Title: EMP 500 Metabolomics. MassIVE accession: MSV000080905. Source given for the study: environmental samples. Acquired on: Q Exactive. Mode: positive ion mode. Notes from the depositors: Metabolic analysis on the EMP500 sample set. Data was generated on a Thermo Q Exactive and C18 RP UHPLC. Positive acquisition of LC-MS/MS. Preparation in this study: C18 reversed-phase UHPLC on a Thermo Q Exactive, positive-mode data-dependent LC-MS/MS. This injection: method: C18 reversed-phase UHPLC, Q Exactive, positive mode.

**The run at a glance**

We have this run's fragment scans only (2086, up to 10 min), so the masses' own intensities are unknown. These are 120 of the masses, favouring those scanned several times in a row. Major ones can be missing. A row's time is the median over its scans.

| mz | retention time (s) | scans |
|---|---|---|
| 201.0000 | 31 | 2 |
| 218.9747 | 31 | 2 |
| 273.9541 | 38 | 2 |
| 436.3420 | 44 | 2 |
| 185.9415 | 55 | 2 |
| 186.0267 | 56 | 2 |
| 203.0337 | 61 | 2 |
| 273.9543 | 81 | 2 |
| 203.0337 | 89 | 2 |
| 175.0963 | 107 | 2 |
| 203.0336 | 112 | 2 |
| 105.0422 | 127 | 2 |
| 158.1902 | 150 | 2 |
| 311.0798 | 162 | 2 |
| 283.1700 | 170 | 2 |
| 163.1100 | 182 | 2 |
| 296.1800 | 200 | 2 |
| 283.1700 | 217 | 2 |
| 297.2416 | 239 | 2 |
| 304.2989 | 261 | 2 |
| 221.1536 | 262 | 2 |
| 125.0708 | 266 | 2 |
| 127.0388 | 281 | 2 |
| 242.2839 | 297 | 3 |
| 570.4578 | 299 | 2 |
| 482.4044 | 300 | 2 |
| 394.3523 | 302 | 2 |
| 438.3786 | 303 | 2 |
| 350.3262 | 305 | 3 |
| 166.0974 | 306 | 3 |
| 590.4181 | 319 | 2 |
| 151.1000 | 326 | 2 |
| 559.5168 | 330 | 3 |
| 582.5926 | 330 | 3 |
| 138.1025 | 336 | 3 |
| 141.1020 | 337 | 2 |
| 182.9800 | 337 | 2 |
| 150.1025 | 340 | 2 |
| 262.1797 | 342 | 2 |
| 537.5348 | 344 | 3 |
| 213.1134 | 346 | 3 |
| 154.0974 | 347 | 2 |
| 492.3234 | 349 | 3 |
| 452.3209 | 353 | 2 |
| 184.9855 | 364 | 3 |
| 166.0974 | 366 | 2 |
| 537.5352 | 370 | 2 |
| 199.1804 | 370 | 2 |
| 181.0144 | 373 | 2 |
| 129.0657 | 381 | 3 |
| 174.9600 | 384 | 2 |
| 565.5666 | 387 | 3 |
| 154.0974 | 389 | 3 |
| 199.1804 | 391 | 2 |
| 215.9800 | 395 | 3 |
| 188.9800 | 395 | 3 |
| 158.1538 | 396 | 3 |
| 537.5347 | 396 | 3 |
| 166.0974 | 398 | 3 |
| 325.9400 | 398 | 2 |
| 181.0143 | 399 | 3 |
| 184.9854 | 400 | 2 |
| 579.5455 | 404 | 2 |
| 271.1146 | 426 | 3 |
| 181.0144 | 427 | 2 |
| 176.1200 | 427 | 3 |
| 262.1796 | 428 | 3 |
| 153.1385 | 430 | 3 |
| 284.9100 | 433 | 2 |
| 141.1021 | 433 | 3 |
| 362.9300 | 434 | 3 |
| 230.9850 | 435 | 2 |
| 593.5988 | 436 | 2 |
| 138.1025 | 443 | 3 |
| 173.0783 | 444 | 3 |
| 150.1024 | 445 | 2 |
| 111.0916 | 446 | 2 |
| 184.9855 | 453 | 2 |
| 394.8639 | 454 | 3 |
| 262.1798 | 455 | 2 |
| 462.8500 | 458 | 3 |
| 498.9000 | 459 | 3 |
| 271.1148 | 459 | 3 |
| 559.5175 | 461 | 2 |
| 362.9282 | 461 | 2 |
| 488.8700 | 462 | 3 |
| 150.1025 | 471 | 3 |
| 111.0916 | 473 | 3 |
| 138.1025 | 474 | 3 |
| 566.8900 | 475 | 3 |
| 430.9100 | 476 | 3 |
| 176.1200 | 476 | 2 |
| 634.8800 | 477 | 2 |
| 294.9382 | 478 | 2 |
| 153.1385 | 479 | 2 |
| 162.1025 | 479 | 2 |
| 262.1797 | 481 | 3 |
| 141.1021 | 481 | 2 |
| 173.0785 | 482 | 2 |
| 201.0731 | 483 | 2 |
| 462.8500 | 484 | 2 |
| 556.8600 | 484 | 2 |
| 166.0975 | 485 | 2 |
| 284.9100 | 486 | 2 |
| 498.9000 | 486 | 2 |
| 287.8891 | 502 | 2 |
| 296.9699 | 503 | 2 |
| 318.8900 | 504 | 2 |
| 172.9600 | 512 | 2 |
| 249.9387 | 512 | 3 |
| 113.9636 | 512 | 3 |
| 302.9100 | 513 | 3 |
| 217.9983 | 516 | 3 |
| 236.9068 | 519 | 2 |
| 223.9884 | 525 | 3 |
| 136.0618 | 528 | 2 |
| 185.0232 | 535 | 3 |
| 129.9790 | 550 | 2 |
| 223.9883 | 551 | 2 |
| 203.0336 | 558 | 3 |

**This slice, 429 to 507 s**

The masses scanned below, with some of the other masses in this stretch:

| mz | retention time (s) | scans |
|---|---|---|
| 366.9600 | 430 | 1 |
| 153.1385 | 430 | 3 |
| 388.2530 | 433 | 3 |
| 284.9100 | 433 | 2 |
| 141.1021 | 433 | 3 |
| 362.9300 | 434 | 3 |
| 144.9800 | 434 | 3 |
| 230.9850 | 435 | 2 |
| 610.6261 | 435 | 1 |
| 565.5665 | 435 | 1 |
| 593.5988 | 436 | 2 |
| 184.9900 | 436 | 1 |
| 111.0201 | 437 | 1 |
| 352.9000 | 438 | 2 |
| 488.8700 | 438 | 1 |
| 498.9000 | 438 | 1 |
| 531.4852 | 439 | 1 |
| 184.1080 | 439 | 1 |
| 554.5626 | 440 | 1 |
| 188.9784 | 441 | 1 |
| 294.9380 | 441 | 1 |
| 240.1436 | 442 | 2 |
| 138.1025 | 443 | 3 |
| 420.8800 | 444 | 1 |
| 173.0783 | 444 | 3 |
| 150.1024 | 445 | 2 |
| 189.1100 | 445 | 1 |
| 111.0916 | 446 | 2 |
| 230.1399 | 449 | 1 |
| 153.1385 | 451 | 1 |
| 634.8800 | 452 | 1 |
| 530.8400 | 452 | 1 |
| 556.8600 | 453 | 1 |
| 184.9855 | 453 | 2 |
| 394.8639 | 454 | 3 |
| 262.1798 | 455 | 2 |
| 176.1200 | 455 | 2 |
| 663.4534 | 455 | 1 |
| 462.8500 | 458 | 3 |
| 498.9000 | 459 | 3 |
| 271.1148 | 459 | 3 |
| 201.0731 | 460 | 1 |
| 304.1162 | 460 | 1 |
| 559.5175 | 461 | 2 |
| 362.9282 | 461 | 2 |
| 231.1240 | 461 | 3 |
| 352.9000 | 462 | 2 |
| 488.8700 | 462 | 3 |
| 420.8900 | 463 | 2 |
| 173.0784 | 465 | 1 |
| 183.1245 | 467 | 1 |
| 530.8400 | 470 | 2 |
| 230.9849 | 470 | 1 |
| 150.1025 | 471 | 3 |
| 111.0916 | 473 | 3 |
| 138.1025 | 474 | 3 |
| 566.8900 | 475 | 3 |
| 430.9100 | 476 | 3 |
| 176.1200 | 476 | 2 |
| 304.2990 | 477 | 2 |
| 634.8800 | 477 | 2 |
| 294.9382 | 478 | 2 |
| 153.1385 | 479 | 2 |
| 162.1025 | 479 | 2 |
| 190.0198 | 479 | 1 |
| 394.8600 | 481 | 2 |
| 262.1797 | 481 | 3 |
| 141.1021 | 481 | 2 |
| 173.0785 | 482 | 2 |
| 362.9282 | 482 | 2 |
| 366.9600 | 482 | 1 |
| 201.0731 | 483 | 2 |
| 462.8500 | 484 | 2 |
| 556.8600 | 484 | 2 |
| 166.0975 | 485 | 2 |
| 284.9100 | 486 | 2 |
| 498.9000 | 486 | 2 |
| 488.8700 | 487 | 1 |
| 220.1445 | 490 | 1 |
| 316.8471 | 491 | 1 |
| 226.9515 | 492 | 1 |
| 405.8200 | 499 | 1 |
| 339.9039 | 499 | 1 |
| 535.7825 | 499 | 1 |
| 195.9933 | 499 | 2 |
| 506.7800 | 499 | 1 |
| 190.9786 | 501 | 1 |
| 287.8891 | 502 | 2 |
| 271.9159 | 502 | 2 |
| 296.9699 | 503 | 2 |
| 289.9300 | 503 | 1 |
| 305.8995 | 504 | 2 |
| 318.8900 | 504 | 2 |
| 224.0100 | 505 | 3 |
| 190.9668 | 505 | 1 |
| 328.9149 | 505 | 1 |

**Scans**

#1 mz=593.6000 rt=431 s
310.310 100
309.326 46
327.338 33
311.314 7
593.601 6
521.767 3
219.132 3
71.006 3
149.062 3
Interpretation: Likely CCCCCCCCCCCCCCCCCC(=O)NCCNC(=O)CCCCCCCCCCCCCCCCC or a close isomer (C38H76N2O2, [M+H]+). Estimated probability 0.75. Class: Fatty Acyls.
Assigned peaks:
- 593.601 C38H77N2O2+ (precursor)
- 327.338 C20H43N2O+
- 310.310 C20H40NO+
- 309.326 C20H41N2+

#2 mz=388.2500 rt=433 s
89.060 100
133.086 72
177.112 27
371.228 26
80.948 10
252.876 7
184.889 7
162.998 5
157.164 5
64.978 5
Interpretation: Tentative formulas, best first: C20H38NO4S+, score 0.10. Fragments with one fitting formula: 89.060 C4H9O2+. Possible markers: 89.060 (polyethylene glycol unit).

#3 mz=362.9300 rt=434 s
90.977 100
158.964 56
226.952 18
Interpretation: Reads as salt cluster ion. Estimated probability 0.97.

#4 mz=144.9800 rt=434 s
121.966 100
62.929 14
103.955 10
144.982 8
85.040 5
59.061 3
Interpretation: Reads as inorganic or metal-containing ion. This scan alone may not settle the call. Estimated probability 0.78.

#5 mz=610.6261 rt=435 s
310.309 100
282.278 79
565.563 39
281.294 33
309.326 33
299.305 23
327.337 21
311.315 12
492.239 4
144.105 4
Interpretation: Elutes with scan 1, and together they fit one molecule, C38H76N2O2, as [M+H]+ there and [M+NH4]+ here. That would make the ion C38H80N3O2+.
Assigned peaks:
- 327.337 C20H43N2O+
- 310.309 C20H40NO+
- 309.326 C20H41N2+
- 299.305 C18H39N2O+
- 282.278 C18H36NO+
- 281.294 C18H37N2+

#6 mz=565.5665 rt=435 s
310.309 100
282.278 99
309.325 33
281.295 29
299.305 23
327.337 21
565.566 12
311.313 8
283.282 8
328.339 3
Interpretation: Likely N-[2-(hexadecanoylamino)ethyl]octadecanamide, CCCCCCCCCCCCCCCCCC(=O)NCCNC(=O)CCCCCCCCCCCCCCC or a close isomer (C36H72N2O2, [M+H]+). Estimated probability 0.73. Class: Fatty Acyls.
Assigned peaks:
- 565.566 C36H73N2O2+ (precursor)
- 327.337 C20H43N2O+
- 310.309 C20H40NO+
- 309.325 C20H41N2+
- 299.305 C18H39N2O+
- 282.278 C18H36NO+
- 281.295 C18H37N2+

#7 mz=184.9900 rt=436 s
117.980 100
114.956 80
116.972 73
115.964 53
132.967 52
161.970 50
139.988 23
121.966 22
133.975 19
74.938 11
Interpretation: Reads as inorganic or metal-containing ion. Estimated probability 0.80.

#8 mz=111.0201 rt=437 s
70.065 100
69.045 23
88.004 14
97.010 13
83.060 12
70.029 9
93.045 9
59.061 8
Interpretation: No annotation.

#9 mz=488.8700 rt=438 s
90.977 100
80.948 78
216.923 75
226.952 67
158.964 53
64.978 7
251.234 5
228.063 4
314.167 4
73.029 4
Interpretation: Reads as inorganic or metal-containing ion. Estimated probability 0.80.

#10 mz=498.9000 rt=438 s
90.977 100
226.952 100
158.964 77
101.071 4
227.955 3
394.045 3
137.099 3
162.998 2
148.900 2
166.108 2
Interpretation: Reads as salt cluster ion. Estimated probability 0.96.

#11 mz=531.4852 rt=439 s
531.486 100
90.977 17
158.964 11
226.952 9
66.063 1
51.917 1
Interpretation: Composition C32H64N2NaO2+; not identified further. This ion alone may not settle the call.

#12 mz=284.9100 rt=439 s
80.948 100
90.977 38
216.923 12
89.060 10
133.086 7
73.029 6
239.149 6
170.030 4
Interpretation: Reads as inorganic or metal-containing ion. Estimated probability 0.80.

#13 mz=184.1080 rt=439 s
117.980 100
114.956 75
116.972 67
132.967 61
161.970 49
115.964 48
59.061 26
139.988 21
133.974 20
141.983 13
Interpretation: Ion formula probably C8H14N3O2+. This ion alone may not settle the call. Much of the strong signal is not assigned to this ion.

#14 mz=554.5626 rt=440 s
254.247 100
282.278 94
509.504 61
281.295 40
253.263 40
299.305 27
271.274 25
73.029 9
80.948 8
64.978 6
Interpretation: Ion formula probably C34H72N3O2+. This ion alone may not settle the call. Estimated probability 0.72.
Assigned peaks:
- 509.504 C32H65N2O2+ loss of C2H7N
- 299.305 C18H39N2O+
- 282.278 C18H36NO+
- 281.295 C18H37N2+
- 271.274 C16H35N2O+
- 254.247 C16H32NO+
- 253.263 C16H33N2+
- 73.029 C3H5O2+

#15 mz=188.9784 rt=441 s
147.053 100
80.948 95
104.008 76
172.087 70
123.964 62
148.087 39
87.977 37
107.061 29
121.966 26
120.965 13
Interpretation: Not annotated.

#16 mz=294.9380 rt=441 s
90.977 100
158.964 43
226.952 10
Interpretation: Reads as salt cluster ion. Estimated probability 0.80.

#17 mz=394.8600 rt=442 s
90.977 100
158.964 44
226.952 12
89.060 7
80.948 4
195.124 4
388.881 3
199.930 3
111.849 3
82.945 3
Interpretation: Reads as inorganic or metal-containing ion. Estimated probability 0.80.

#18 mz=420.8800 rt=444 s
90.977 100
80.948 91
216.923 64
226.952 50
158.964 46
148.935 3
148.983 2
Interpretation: Reads as inorganic or metal-containing ion. Estimated probability 0.80.

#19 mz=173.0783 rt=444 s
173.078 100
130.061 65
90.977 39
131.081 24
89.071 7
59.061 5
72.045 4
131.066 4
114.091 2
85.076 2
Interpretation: Fragments with one fitting formula: 131.081 C5H11N2O2+.

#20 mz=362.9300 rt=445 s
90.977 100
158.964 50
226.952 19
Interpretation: Reads as salt cluster ion. Estimated probability 0.97.

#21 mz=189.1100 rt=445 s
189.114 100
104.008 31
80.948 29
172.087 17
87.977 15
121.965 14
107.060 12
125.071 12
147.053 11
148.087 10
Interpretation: Fragments with one fitting formula: 107.060 C6H7N2+.

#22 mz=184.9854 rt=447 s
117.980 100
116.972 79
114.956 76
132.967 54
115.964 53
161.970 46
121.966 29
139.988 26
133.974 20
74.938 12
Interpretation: Reads as inorganic or metal-containing ion. Estimated probability 0.80.

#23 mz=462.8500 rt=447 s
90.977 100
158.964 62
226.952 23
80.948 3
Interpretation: Probably not a sample metabolite as such: salt cluster ion, C4H8O10Cl2Na6K+. Estimated probability 0.87.

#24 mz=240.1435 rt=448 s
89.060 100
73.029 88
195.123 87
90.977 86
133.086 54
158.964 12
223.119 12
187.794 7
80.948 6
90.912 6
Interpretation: [M+NH4]+ of C9H18O6, probably 2-[2-[2-(2-hydroxyethoxy)ethoxy]ethoxy]ethyl formate, O=COCCOCCOCCOCCO. Estimated probability 0.72.
Assigned peaks:
- 223.119 C9H19O6+ loss of NH3
- 195.123 C8H19O5+ loss of CH3NO
- 133.086 C6H13O3+ loss of C3H9NO3
- 89.060 C4H9O2+ loss of C5H13NO4
- 73.029 C3H5O2+
Candidates for C9H18O6 [M+NH4]+, with the chance of each:
- 2-[2-[2-(2-hydroxyethoxy)ethoxy]ethoxy]ethyl formate, O=COCCOCCOCCOCCO 72%
- something else 28%

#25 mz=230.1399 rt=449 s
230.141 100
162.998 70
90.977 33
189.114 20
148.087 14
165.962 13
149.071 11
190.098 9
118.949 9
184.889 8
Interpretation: Ion formula probably C12H16N5+. This scan alone may not settle the call.

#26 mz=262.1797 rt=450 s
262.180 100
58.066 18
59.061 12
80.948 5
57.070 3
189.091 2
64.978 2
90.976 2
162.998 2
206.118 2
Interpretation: Composition C16H24NO2+; not identified further. This scan alone may not settle the call. Estimated probability 0.97.
Assigned peaks:
- 262.180 C16H24NO2+ (precursor)
- 206.118 C12H16NO2+ loss of C4H8
- 189.091 C12H13O2+ loss of C4H11N
- 58.066 C3H8N+
- 57.070 C4H9+

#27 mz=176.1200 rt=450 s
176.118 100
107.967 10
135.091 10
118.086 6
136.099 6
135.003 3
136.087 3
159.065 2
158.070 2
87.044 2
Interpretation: Fragments with one fitting formula: 135.091 C8H11N2+.

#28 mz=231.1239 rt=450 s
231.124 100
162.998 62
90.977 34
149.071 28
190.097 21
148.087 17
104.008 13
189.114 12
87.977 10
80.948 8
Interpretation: Composition C12H15N4O+; not identified further. This scan alone may not settle the call.

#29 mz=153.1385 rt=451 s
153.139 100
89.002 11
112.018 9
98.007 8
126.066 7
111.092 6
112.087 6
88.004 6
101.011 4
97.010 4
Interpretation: Ion formula probably C9H17N2+. This scan alone may not settle the call.

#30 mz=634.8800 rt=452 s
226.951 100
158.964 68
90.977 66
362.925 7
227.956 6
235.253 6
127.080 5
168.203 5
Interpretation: Reads as salt cluster ion. Estimated probability 0.80.

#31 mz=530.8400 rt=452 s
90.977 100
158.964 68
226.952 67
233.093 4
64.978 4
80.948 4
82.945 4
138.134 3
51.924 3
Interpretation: Probably not a sample metabolite as such: salt cluster ion, C5H9O12Cl2Na7K+. Estimated probability 0.85.

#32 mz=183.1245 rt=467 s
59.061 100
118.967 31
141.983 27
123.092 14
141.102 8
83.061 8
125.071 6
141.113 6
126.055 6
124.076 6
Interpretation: Fragments with one fitting formula: 141.113 C6H13N4+, 125.071 C6H9N2O+, 124.076 C7H10NO+, 123.092 C7H11N2+, 83.061 C4H7N2+, 59.061 C2H7N2+.

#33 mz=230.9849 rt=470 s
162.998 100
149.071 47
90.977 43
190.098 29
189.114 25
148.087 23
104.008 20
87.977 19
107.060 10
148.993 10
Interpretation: Not annotated.

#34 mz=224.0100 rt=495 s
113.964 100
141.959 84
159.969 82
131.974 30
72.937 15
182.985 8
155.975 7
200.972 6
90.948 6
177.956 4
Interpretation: Reads as inorganic or metal-containing ion. Estimated probability 0.80.

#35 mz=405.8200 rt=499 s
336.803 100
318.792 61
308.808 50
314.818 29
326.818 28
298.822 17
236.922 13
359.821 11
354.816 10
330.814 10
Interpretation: Reads as inorganic or metal-containing ion. Estimated probability 0.80.

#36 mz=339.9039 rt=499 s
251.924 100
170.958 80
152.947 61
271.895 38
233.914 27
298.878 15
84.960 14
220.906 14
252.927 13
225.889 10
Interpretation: Reads as inorganic or metal-containing ion. Estimated probability 0.65.

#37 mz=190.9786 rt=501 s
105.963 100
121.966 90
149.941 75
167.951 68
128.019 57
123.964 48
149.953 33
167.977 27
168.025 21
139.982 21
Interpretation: Reads as inorganic or metal-containing ion. Estimated probability 0.65.

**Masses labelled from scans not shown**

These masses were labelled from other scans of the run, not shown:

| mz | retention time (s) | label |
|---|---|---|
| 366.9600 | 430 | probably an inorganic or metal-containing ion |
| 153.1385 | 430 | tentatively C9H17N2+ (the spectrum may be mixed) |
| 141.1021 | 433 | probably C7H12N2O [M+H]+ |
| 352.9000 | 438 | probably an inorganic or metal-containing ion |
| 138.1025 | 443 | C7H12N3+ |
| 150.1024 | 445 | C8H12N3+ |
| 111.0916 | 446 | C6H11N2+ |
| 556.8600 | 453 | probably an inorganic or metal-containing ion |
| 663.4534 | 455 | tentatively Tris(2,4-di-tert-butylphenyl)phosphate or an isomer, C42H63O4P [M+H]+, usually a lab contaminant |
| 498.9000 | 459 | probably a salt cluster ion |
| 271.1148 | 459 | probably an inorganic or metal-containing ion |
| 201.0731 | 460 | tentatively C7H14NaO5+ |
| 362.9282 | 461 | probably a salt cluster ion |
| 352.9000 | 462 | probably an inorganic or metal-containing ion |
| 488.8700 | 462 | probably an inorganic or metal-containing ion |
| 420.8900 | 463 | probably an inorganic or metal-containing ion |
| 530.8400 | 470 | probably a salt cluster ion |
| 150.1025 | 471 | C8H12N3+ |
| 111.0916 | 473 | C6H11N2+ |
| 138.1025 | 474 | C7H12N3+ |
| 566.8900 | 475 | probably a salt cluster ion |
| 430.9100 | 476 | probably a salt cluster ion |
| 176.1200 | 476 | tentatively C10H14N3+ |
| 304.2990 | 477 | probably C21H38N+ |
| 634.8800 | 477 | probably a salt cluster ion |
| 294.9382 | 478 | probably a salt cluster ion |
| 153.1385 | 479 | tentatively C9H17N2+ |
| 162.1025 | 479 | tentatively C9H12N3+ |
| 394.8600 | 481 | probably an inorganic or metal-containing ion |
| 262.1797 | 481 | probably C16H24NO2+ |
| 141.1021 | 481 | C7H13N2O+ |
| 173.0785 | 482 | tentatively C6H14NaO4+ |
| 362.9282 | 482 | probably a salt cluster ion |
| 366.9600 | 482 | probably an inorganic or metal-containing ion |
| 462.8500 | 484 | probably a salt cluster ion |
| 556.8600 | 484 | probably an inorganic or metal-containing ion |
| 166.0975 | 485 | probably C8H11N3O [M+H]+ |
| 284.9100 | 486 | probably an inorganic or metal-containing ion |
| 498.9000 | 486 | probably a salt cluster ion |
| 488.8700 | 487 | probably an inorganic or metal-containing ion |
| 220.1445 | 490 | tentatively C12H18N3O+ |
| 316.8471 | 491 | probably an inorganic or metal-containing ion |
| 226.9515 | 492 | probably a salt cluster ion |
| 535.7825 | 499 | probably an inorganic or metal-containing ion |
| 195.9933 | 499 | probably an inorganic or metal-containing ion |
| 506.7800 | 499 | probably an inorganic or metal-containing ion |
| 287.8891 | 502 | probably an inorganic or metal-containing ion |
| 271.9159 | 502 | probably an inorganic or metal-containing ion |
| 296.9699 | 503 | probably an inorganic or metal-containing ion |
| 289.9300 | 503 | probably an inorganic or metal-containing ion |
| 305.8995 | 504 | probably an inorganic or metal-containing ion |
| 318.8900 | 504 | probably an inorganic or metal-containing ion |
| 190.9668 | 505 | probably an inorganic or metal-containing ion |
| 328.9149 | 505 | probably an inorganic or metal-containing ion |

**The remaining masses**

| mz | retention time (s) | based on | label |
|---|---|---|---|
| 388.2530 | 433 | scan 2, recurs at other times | unassigned (perhaps background, or a peak's tail) |
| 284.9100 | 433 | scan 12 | probably an inorganic or metal-containing ion |
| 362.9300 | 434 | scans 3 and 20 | probably a salt cluster ion |
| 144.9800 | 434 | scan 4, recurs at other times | probably an inorganic or metal-containing ion (perhaps background, or a peak's tail) |
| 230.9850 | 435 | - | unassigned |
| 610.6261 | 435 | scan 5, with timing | probably [M+NH4]+ of the molecule that gives 593.5988 (C38H76N2O2), usually a lab contaminant |
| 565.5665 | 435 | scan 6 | likely N-[2-(hexadecanoylamino)ethyl]octadecanamide or an isomer, C36H72N2O2 [M+H]+, usually a lab contaminant |
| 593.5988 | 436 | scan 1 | likely CCCCCCCCCCCCCCCCCC(=O)NCCNC(=O)CCCCCCCCCCCCCCCCC or an isomer, C38H76N2O2 [M+H]+, usually a lab contaminant |
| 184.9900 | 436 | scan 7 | probably an inorganic or metal-containing ion |
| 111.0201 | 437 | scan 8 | unassigned |
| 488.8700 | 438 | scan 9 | probably an inorganic or metal-containing ion |
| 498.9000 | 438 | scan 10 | probably a salt cluster ion |
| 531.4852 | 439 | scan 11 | probably C32H64N2NaO2+ |
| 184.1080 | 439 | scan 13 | tentatively C8H14N3O2+ (the spectrum may be mixed) |
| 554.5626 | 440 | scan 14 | tentatively C34H72N3O2+ |
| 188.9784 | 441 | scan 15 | unassigned |
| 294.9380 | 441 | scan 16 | probably a salt cluster ion |
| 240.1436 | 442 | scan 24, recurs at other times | likely 2-[2-[2-(2-hydroxyethoxy)ethoxy]ethoxy]ethyl formate, C9H18O6 [M+NH4]+, usually a lab contaminant (perhaps background, or a peak's tail) |
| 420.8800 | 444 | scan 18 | probably an inorganic or metal-containing ion |
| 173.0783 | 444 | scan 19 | unassigned |
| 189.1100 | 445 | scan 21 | unassigned |
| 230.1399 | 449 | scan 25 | tentatively C12H16N5+ |
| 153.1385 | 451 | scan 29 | tentatively C9H17N2+ |
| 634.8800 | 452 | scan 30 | probably a salt cluster ion |
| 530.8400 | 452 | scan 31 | probably a salt cluster ion |
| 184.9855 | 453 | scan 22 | probably an inorganic or metal-containing ion |
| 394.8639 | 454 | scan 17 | probably an inorganic or metal-containing ion |
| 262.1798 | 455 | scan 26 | probably C16H24NO2+ |
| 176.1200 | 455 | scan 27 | unassigned |
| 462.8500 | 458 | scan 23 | probably a salt cluster ion |
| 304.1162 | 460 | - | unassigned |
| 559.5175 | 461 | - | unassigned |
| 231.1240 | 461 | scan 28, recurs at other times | probably C12H15N4O+ (perhaps background, or a peak's tail) |
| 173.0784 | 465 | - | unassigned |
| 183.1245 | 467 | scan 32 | unassigned |
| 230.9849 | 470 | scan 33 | unassigned |
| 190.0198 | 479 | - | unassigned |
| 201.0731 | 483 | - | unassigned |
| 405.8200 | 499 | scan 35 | probably an inorganic or metal-containing ion |
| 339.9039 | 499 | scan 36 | probably an inorganic or metal-containing ion |
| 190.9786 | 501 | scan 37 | probably an inorganic or metal-containing ion |
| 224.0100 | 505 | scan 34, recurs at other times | probably an inorganic or metal-containing ion (perhaps background, or a peak's tail) |

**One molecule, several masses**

- At 436 s, 2 masses probably come from one molecule, likely CCCCCCCCCCCCCCCCCC(=O)NCCNC(=O)CCCCCCCCCCCCCCCCC or an isomer (C38H76N2O2), usually a lab contaminant: 593.5988 [M+H]+ and 610.6261 [M+NH4]+.